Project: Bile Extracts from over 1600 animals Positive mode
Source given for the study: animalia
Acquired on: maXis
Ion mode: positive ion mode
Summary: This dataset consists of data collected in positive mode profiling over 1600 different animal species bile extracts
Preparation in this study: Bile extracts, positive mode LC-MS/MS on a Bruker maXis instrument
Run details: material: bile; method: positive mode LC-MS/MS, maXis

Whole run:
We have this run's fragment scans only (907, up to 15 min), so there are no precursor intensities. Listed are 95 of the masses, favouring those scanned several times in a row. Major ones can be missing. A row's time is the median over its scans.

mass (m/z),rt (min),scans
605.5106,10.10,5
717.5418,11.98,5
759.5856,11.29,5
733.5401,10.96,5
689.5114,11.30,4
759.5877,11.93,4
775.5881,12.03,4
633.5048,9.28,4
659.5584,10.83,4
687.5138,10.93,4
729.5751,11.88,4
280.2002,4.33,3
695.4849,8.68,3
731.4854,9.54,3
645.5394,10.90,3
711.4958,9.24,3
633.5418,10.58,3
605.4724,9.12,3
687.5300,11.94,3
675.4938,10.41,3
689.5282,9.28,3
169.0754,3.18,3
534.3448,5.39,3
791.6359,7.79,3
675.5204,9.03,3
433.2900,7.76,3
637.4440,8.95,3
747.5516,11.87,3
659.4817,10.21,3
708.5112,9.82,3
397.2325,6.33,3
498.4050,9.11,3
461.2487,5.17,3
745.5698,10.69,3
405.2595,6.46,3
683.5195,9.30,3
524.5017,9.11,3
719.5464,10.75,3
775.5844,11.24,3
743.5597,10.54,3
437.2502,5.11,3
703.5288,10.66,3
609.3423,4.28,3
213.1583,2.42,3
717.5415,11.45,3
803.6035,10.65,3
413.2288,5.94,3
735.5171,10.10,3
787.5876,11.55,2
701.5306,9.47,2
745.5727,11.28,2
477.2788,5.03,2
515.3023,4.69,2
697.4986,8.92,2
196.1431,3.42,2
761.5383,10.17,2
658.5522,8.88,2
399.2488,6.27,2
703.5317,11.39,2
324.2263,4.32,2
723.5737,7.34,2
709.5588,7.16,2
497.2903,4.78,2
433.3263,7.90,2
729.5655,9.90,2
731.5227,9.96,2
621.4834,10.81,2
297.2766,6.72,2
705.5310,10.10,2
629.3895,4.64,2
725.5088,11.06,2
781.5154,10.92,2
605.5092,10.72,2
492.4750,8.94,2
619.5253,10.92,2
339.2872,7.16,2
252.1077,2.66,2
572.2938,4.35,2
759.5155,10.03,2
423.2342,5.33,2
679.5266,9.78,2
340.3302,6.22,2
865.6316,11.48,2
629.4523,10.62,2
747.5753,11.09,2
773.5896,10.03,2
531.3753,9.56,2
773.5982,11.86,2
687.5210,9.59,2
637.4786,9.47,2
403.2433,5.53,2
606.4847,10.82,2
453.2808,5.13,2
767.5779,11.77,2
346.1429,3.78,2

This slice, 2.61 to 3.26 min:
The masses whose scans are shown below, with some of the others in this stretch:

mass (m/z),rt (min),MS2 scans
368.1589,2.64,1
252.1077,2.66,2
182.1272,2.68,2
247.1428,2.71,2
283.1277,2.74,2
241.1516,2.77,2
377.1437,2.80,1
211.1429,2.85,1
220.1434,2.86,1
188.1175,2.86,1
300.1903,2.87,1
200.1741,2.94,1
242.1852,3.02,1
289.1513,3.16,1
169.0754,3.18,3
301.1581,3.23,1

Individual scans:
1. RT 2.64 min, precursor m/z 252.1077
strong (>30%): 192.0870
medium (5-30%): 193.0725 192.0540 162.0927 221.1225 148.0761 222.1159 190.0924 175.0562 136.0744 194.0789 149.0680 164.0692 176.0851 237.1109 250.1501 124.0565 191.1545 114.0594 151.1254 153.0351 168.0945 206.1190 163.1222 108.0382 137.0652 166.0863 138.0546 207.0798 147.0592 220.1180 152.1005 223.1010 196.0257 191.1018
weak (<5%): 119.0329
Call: Mass differences fit C2H4O2 to 192.0870.

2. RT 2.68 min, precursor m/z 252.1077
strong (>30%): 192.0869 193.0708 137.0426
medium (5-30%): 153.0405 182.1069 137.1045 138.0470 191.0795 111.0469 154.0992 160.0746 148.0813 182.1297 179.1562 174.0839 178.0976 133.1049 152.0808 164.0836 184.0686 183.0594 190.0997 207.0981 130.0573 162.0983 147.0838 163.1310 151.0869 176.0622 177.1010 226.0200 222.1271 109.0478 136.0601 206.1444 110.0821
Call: Mass differences fit C2H4O2 to 192.0869. By mass alone: 109.0478 C3H9O4+.

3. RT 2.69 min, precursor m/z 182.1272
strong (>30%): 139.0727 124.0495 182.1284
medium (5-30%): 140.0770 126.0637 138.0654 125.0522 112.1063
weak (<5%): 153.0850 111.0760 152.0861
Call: Mass differences fit C4H8 to 126.0637. Tentative formulas, best first: C9H16N3O+ 0.08.

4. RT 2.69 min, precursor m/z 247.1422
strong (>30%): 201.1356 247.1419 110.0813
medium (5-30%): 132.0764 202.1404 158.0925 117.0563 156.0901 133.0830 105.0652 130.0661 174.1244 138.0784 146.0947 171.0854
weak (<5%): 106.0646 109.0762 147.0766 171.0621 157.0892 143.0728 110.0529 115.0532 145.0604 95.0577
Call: Mass differences fit CH2O2 to 201.1356. Ion formula probably C14H19N2O2+. This scan alone may not settle the call.

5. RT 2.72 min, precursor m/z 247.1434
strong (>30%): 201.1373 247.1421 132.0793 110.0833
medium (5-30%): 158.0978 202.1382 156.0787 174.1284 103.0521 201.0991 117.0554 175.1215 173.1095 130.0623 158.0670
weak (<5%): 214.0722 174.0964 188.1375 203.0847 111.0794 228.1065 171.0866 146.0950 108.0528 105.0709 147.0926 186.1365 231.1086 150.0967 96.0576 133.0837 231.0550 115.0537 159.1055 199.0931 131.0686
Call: Mass differences fit CH2O2 to 201.1373. Fragments: 201.1373 C13H17N2+, 175.1215 C11H15N2+, 174.1284 C12H16N+, 146.0950 C10H12N+, 132.0793 C9H10N+, 111.0794 C7H11O+. Ion formula probably C14H19N2O2+. (p = 0.80)

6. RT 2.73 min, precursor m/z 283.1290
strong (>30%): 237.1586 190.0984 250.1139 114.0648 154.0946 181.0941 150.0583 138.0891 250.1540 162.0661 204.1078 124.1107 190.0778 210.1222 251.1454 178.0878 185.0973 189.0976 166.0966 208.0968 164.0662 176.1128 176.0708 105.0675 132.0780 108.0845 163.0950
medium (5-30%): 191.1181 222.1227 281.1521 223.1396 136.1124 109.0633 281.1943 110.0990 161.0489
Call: Mass differences fit C2H5NO2 to 208.0968. By mass alone: 136.1124 C9H14N+, 114.0648 C4H8N3O+.

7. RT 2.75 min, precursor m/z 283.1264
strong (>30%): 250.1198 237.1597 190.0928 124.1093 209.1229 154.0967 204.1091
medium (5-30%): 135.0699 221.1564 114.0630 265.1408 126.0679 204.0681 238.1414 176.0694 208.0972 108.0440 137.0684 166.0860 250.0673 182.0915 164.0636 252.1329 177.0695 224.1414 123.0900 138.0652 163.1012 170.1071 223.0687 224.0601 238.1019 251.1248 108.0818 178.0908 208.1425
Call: Mass differences fit C6H10O4 to 137.0684. By mass alone: 108.0818 C7H10N+.

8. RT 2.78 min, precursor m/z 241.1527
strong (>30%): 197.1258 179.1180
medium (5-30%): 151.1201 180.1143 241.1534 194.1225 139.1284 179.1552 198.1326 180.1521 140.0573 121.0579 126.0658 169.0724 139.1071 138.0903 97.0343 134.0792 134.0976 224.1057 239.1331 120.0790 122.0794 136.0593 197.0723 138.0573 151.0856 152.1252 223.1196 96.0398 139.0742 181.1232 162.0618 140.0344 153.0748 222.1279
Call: Ion formula probably C12H21N2O3+. This scan alone may not settle the call.

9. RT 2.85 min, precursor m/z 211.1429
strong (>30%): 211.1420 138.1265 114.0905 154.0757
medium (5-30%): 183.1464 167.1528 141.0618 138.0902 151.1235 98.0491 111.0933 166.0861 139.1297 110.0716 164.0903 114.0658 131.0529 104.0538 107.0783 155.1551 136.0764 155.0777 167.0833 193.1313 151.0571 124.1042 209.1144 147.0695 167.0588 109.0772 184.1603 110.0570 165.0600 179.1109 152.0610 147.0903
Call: Mass differences fit H2O to 193.1313, CO2 to 167.1528, C2H7N to 166.0861, C2H4O2 to 151.1235. [M+H]+ of C11H18N2O2; a weak lead is Cyclo(proline-leucine), CC(C)CC1NC(=O)C2CCCN2C1=O or something close to it.

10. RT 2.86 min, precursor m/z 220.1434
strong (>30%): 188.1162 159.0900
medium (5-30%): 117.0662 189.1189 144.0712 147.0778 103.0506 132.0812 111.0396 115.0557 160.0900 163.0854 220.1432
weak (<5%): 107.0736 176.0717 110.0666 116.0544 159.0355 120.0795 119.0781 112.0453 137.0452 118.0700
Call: Mass differences fit CH4O to 188.1162. Ion formula probably C12H18N3O+. This ion alone may not settle the call. (p = 0.54)

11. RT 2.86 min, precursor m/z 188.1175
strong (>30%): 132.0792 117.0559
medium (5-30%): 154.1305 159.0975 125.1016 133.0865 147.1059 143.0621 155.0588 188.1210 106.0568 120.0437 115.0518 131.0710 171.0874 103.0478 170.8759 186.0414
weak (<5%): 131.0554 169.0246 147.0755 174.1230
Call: Likely formula C11H13N3 ([M+H]+, ion C11H14N3+). This scan alone may not settle the call. (p = 0.71)

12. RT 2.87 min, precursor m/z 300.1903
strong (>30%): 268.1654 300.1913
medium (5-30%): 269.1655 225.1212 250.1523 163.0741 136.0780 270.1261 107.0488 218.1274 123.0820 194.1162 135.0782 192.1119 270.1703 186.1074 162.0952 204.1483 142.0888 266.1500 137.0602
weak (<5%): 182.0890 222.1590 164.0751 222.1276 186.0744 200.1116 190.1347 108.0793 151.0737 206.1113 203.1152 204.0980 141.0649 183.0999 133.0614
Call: Mass differences fit CH4O to 268.1654. Tentative formulas, best first: C14H26N3O4+ 0.22.

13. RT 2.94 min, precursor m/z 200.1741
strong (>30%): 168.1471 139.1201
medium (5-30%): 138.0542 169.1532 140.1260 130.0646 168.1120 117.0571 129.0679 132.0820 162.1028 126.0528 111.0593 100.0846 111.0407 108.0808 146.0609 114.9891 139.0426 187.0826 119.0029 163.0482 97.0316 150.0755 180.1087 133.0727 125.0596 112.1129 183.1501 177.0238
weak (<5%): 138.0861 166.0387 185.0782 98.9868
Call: Mass differences fit CH4O to 168.1471.

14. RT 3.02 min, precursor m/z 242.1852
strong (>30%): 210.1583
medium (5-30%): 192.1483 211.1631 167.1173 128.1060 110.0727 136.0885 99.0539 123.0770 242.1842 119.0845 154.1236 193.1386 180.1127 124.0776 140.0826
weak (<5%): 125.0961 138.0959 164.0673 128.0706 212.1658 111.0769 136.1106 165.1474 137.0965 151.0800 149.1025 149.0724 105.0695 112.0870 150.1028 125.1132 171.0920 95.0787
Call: Mass differences fit CH4O to 210.1583. By mass alone: 154.1236 C9H16NO+. Tentative formulas, best first: C12H24N3O2+ 0.27.

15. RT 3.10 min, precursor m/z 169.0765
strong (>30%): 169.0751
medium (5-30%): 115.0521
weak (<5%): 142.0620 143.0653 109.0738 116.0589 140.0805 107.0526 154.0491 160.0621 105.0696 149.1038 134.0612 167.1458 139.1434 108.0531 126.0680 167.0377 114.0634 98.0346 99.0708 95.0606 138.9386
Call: The ion is C11H9N2+. This scan alone may not settle the call.

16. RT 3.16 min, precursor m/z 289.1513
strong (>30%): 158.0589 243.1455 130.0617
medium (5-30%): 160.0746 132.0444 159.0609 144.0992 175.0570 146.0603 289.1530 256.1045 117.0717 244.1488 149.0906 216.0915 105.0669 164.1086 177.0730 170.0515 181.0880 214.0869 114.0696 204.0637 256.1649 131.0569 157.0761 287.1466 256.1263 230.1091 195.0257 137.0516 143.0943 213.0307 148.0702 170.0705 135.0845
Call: Mass differences fit CH2O2 to 243.1455. Likely formula C16H20N2O3 ([M+H]+, ion C16H21N2O3+). This scan alone may not settle the call. (p = 0.72)

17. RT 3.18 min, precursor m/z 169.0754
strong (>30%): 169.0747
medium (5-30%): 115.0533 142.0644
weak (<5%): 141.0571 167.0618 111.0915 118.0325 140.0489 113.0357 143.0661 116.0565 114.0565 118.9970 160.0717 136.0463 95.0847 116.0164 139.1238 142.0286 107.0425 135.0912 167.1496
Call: Mass differences fit HCN to 142.0644. Tentatively Norharman, c1ccc2c(c1)[nH]c1cnccc12 (C11H8N2, [M+H]+). This scan alone may not settle the call. (p = 0.58).
Chance of each structure for C11H8N2 [M+H]+: Norharman, c1ccc2c(c1)[nH]c1cnccc12, p=58%; Carboline, c1ccc2c(c1)[nH]c1ncccc12, p=4%; none of these, p=38%

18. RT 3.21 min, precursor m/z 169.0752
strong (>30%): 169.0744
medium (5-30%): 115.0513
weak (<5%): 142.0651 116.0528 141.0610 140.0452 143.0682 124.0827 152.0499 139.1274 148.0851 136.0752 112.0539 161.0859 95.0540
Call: Mass differences fit HCN to 142.0651. The ion is C11H9N2+. This scan alone may not settle the call.

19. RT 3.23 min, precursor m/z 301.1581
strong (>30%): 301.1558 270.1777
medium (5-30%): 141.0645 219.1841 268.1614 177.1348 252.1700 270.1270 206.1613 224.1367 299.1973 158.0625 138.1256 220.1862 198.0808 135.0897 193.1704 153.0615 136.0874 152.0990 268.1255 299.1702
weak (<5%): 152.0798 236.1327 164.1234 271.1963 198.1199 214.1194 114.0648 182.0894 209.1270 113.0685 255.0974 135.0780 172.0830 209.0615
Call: By mass alone: 114.0648 C4H8N3O+.

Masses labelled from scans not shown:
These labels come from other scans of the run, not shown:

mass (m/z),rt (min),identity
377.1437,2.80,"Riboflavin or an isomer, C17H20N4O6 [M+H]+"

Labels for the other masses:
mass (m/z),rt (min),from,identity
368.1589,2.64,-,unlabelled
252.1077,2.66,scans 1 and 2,unlabelled
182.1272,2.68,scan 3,unlabelled
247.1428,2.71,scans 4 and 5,tentatively C14H19N2O2+
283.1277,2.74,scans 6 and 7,unlabelled
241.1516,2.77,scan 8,tentatively C12H21N2O3+
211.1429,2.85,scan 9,"tentatively Cyclo(proline-leucine) or an isomer, C11H18N2O2 [M+H]+"
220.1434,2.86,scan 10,tentatively C12H18N3O+
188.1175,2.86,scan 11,probably C11H13N3 [M+H]+
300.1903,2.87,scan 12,unlabelled
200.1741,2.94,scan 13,unlabelled
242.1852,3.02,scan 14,unlabelled
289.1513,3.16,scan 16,probably C16H20N2O3 [M+H]+
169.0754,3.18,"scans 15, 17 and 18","tentatively Norharman, C11H8N2 [M+H]+"
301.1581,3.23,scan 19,unlabelled